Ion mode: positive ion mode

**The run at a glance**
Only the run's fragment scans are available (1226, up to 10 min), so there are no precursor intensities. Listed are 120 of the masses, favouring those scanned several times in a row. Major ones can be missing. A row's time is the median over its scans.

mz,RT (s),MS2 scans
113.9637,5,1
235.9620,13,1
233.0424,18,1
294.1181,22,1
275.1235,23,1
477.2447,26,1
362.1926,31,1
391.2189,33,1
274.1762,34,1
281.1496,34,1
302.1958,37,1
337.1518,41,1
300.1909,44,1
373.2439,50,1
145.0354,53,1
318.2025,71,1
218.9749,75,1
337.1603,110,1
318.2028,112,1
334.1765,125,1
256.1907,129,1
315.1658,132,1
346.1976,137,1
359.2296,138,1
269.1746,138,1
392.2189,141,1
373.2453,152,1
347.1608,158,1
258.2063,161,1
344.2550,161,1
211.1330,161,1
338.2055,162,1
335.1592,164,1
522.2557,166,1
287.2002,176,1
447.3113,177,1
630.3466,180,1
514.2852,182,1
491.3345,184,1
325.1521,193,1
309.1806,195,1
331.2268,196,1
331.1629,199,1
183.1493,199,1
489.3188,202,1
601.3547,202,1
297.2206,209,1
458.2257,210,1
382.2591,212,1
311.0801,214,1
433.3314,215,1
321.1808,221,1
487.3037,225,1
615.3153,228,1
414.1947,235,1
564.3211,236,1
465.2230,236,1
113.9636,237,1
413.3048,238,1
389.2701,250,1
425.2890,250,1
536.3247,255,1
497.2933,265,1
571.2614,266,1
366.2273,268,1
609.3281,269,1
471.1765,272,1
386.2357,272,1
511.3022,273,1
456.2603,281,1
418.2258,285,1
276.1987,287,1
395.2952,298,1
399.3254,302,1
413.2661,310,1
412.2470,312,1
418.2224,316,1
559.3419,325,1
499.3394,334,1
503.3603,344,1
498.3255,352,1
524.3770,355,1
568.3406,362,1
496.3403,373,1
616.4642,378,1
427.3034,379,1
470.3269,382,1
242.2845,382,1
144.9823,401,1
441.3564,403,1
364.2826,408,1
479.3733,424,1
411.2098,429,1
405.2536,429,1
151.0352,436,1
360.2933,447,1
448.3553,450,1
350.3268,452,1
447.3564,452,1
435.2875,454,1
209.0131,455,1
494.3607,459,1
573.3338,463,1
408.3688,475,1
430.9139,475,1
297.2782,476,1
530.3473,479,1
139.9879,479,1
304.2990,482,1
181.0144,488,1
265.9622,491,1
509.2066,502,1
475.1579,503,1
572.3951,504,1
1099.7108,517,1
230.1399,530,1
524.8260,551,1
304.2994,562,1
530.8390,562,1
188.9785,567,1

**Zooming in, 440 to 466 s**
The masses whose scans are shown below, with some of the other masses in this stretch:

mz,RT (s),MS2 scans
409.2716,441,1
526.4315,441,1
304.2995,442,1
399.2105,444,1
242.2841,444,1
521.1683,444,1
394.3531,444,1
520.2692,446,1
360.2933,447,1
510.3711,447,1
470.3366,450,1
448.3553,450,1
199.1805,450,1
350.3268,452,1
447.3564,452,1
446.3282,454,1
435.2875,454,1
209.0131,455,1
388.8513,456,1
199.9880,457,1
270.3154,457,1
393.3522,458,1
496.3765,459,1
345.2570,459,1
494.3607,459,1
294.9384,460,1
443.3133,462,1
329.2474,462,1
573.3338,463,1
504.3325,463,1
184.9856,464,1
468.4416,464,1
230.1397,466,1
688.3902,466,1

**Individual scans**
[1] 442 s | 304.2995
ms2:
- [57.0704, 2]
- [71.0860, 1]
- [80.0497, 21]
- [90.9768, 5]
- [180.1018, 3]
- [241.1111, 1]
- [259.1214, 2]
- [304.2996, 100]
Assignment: Cetylpyridinium, CCCCCCCCCCCCCCCC[n+]1ccccc1 or a close isomer (C21H38N, [M]+). Likely class: Pyridines and derivatives.
Peak assignments: 57.0704 C4H9+ | 71.0860 C5H11+ | 80.0497 C5H6N+ | 304.2996 C21H38N+ precursor

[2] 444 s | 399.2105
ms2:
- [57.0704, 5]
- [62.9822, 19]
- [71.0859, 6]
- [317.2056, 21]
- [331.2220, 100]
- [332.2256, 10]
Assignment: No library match. Tentative formulas, best first: C23H31N2O2S+ 0.48; C17H32N2NaO7+ 0.14. By mass alone: 71.0859 C5H11+.

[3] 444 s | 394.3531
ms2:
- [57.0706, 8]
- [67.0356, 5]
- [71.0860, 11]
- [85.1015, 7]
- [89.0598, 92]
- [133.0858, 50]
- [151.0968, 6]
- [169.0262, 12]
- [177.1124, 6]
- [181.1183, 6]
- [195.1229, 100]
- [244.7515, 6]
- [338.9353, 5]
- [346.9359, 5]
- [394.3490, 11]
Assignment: C21H48NO5+; most likely C21H44O5 as [M+NH4]+. No structure assigned.
Peak assignments: 57.0706 C4H9+ | 71.0860 C5H11+ | 85.1015 C6H13+ | 151.0968 C6H15O4+ | 195.1229 C8H19O5+ | 394.3490 C21H48NO5+ precursor
Candidates for C21H44O5 [M+NH4]+, with the chance of each: 2-[2-[2-(2-tridecoxyethoxy)ethoxy]ethoxy]ethanol, CCCCCCCCCCCCCOCCOCCOCCOCCO (0.13) | 2-[2-[2-(2-tridecan-7-yloxyethoxy)ethoxy]ethoxy]ethanol, CCCCCCC(CCCCCC)OCCOCCOCCOCCO (0.06) | CCCCCCCCCCCC(C)OCCOCCOCCOCCO (in silico) (0.04) | something else (0.77)

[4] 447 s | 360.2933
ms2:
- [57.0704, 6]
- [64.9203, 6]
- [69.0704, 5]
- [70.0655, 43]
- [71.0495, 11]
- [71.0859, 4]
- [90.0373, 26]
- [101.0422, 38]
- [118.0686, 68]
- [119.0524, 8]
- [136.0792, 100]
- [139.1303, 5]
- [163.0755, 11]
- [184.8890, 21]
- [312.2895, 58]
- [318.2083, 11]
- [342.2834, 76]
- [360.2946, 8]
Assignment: C20H42NO2S+; most likely C20H41NO2S as [M+H]+. No structure assigned.
Peak assignments: 57.0704 C4H9+ | 69.0704 C5H9+ | 70.0655 C4H8N+ | 71.0495 C4H7O+ | 71.0859 C5H11+ | 90.0373 C3H8NS+ | 101.0422 C5H9S+ | 118.0686 C5H12NS+ | 119.0524 C5H11OS+ | 136.0792 C5H14NOS+ | 312.2895 C19H38NO2+ | 342.2834 C20H40NOS+ | 360.2946 C20H42NO2S+ precursor

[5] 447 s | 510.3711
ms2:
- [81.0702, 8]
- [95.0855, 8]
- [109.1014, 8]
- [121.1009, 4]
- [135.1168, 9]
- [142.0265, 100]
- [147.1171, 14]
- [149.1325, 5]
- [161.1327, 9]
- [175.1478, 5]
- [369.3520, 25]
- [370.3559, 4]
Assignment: [M+H]+ of C29H52NO4P; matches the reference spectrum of CC(C)CCCC(C)C1CCC2C3CC=C4CC(OP(=O)(O)OCCN)CCC4(C)C3CCC12C.
Peak assignments: 81.0702 C6H9+ | 95.0855 C7H11+ | 109.1014 C8H13+ | 121.1009 C9H13+ | 135.1168 C10H15+ | 142.0265 C2H9NO4P+ | 147.1171 C11H15+ | 149.1325 C11H17+ | 161.1327 C12H17+ | 175.1478 C13H19+ | 369.3520 C27H45+ (piece *C1CCC2(C)C(=CCC3C2CCC2(C)C(C(C)CCCC(C)C)CCC32)C1)

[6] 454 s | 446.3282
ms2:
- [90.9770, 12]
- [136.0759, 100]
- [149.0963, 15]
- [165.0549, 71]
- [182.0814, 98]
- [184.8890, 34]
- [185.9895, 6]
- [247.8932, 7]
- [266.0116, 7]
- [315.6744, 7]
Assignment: Ion formula C27H44NO4+; adduct and structure open.
Peak assignments: 136.0759 C8H10NO+ | 149.0963 C10H13O+ | 165.0549 C9H9O3+ | 182.0814 C9H12NO3+

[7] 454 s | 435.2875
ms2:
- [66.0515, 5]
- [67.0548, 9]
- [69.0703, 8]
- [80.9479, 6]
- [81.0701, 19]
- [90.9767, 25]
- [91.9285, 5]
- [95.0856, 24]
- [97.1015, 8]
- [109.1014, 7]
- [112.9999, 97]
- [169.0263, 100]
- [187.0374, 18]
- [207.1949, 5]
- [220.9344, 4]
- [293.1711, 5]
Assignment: C22H44O6P+; most likely C22H43O6P as [M+H]+. No structure assigned.
Peak assignments: 67.0548 C5H7+ | 69.0703 C5H9+ | 81.0701 C6H9+ | 95.0856 C7H11+ | 97.1015 C7H13+ | 109.1014 C8H13+ | 112.9999 CH6O4P+ | 169.0263 C4H10O5P+ | 187.0374 C4H12O6P+
Candidates for C22H43O6P [M+H]+, with the chance of each: CCCCCCCCC=CCCCCCCC=COCC(O)COP(=O)(O)OC (in silico) (0.15) | something else (0.85)

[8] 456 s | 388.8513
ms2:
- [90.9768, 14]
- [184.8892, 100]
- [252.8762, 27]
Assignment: Reads as inorganic or metal-containing ion.

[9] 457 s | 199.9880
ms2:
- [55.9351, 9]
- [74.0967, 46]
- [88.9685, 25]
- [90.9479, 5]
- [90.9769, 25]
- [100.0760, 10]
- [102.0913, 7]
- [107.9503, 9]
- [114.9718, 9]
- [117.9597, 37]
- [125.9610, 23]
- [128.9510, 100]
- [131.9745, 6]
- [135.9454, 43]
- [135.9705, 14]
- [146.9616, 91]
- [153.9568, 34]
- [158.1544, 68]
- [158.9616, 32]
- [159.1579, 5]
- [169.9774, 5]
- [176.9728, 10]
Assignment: Reads as inorganic or metal-containing ion.

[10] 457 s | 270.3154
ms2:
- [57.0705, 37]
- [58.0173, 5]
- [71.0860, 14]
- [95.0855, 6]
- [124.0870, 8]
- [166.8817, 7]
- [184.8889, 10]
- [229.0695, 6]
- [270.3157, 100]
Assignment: Ion formula C18H40N+; adduct and structure open. This scan alone may not settle the call.
Peak assignments: 57.0705 C4H9+ | 71.0860 C5H11+ | 270.3157 C18H40N+ precursor

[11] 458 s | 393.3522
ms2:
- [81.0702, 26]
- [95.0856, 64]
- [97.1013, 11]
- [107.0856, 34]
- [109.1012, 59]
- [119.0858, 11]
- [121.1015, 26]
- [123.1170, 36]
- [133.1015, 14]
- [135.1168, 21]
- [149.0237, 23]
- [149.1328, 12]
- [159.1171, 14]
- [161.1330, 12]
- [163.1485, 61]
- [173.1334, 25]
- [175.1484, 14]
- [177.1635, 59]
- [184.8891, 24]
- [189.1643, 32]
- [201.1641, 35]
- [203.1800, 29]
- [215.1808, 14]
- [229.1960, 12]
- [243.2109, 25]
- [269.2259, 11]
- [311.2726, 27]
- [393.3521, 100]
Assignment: Ion formula C29H45+; adduct and structure open.
Peak assignments: 81.0702 C6H9+ | 95.0856 C7H11+ | 97.1013 C7H13+ | 107.0856 C8H11+ | 109.1012 C8H13+ | 119.0858 C9H11+ | 121.1015 C9H13+ | 123.1170 C9H15+ | 133.1015 C10H13+ | 135.1168 C10H15+ | 149.1328 C11H17+ | 159.1171 C12H15+ | 161.1330 C12H17+ | 163.1485 C12H19+ | 173.1334 C13H17+ | 175.1484 C13H19+ | 177.1635 C13H21+ | 189.1643 C14H21+ | 201.1641 C15H21+ | 203.1800 C15H23+ | 215.1808 C16H23+ | 229.1960 C17H25+ | 243.2109 C18H27+ | 269.2259 C20H29+ | 311.2726 C23H35+ | 393.3521 C29H45+ precursor

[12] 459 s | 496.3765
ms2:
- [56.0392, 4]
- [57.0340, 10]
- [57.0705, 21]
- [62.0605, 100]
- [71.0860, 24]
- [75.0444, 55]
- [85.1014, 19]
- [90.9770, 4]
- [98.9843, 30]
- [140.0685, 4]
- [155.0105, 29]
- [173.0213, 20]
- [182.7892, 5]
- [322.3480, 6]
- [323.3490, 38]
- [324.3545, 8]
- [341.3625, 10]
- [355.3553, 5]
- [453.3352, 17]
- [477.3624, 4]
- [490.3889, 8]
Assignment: C25H55NO6P+; most likely C25H54NO6P as [M+H]+. No structure assigned.
Peak assignments: 57.0340 C3H5O+ | 57.0705 C4H9+ | 62.0605 C2H8NO+ | 71.0860 C5H11+ | 75.0444 C3H7O2+ | 85.1014 C6H13+ | 98.9843 H4O4P+ | 155.0105 C3H8O5P+ | 173.0213 C3H10O6P+ | 322.3480 C22H44N+ | 453.3352 C23H50O6P+

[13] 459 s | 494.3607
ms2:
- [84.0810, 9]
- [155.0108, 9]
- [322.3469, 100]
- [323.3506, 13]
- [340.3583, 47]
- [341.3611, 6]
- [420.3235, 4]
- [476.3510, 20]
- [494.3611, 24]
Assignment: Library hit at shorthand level: LPE O-20:1 | C25H52NO6P | [M+H]+.
Peak assignments: 155.0108 C3H8O5P+ | 322.3469 C22H44N+ | 340.3583 C22H46NO+ | 420.3235 C22H47NO4P+ | 476.3510 C25H51NO5P+ | 494.3611 C25H53NO6P+ precursor

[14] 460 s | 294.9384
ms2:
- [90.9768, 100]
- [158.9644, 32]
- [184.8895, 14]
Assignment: Reads as salt cluster ion.

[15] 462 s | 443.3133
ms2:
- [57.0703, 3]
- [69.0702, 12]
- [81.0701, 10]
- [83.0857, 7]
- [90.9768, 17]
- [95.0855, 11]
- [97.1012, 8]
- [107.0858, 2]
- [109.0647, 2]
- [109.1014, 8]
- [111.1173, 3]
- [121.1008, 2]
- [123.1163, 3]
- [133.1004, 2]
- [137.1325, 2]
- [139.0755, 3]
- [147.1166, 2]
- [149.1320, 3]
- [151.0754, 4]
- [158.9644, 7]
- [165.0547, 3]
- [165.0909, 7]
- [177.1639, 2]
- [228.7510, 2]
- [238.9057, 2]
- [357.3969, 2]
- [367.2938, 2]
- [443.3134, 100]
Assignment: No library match. Formula: undetermined. By mass alone: 149.1320 C11H17+, 147.1166 C11H15+, 137.1325 C10H17+, 123.1163 C9H15+, 121.1008 C9H13+, 111.1173 C8H15+, 109.1014 C8H13+, 107.0858 C8H11+, 97.1012 C7H13+, 95.0855 C7H11+, 83.0857 C6H11+, 81.0701 C6H9+, 69.0702 C5H9+, 57.0703 C4H9+.

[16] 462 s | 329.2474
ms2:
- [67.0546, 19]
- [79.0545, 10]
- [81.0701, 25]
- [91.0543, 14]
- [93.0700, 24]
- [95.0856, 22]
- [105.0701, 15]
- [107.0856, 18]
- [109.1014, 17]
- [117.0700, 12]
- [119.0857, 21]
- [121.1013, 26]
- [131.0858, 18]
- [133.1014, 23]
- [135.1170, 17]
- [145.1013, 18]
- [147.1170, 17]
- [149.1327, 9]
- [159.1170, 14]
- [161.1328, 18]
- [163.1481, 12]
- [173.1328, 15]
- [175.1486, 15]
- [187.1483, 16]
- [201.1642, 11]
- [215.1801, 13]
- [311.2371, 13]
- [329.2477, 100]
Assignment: Ion formula C22H33O2+; adduct and structure open.
Peak assignments: 67.0546 C5H7+ | 79.0545 C6H7+ | 81.0701 C6H9+ | 91.0543 C7H7+ | 93.0700 C7H9+ | 95.0856 C7H11+ | 105.0701 C8H9+ | 107.0856 C8H11+ | 109.1014 C8H13+ | 117.0700 C9H9+ | 119.0857 C9H11+ | 121.1013 C9H13+ | 131.0858 C10H11+ | 133.1014 C10H13+ | 135.1170 C10H15+ | 145.1013 C11H13+ | 147.1170 C11H15+ | 149.1327 C11H17+ | 159.1170 C12H15+ | 161.1328 C12H17+ | 163.1481 C12H19+ | 173.1328 C13H17+ | 175.1486 C13H19+ | 187.1483 C14H19+ | 201.1642 C15H21+ | 215.1801 C16H23+ | 311.2371 C22H31O+ | 329.2477 C22H33O2+ precursor

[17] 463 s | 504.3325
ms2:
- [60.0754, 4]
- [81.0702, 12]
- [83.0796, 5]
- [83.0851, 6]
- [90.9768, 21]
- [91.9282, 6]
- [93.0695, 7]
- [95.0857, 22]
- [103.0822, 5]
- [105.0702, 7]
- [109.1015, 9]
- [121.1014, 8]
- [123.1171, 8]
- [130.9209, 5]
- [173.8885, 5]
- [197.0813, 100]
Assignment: Ion formula C29H46NO6+; adduct and structure open.
Peak assignments: 81.0702 C6H9+ | 83.0851 C6H11+ | 93.0695 C7H9+ | 95.0857 C7H11+ | 105.0702 C8H9+ | 109.1015 C8H13+ | 121.1014 C9H13+ | 123.1171 C9H15+ | 197.0813 C10H13O4+

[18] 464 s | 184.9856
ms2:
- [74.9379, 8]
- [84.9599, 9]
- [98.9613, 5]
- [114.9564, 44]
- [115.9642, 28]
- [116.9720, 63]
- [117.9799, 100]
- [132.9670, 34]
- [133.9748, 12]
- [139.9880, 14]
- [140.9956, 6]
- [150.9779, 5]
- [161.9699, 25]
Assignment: Reads as inorganic or metal-containing ion.

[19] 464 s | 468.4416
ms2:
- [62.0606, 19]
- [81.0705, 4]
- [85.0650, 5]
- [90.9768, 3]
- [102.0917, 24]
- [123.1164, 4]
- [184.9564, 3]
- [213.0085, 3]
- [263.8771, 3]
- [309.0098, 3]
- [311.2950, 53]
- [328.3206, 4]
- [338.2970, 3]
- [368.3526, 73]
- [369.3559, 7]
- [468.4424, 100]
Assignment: [M+H]+ of C29H57NO3; probably CCCCCCCCCCCCCCCCCC(=O)OCCN1C(C)(C)CC(O)CC1(C)C or a near isomer.
Peak assignments: 62.0606 C2H8NO+ | 81.0705 C6H9+ | 85.0650 C5H9O+ | 102.0917 C5H12NO+ | 123.1164 C9H15+ | 311.2950 C20H39O2+ | 328.3206 C20H42NO2+ | 368.3526 C23H46NO2+ | 468.4424 C29H58NO3+ precursor

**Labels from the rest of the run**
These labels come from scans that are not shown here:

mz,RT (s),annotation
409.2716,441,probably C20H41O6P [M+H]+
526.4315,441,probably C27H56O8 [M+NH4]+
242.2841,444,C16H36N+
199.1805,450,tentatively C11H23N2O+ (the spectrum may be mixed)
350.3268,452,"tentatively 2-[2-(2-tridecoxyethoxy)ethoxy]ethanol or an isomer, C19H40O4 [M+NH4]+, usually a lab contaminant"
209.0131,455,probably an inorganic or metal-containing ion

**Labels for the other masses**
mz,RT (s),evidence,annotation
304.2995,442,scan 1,"Cetylpyridinium or an isomer, C21H38N [M]+, usually a lab contaminant"
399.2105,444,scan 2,no label
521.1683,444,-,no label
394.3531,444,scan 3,probably C21H44O5 [M+NH4]+
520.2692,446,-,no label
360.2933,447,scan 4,probably C20H41NO2S [M+H]+
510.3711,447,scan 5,"putatively CC(C)CCCC(C)C1CCC2C3CC=C4CC(OP(=O)(O)OCCN)CCC4(C)C3CCC12C, C29H52NO4P [M+H]+"
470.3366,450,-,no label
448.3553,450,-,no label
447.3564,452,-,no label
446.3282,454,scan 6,C27H44NO4+
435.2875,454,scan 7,probably C22H43O6P [M+H]+
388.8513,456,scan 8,probably an inorganic or metal-containing ion
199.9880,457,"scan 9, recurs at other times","probably an inorganic or metal-containing ion (perhaps background, or a peak's tail)"
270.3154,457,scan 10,probably C18H40N+
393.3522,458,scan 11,C29H45+
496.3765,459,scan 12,probably C25H54NO6P [M+H]+
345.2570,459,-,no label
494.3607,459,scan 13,"putatively LPE O-20:1, C25H52NO6P [M+H]+"
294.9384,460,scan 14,probably a salt cluster ion
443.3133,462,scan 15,no label
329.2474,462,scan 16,C22H33O2+
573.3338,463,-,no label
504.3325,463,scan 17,C29H46NO6+
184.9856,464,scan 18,probably an inorganic or metal-containing ion
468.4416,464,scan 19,"likely CCCCCCCCCCCCCCCCCC(=O)OCCN1C(C)(C)CC(O)CC1(C)C or an isomer, C29H57NO3 [M+H]+, usually a lab contaminant"
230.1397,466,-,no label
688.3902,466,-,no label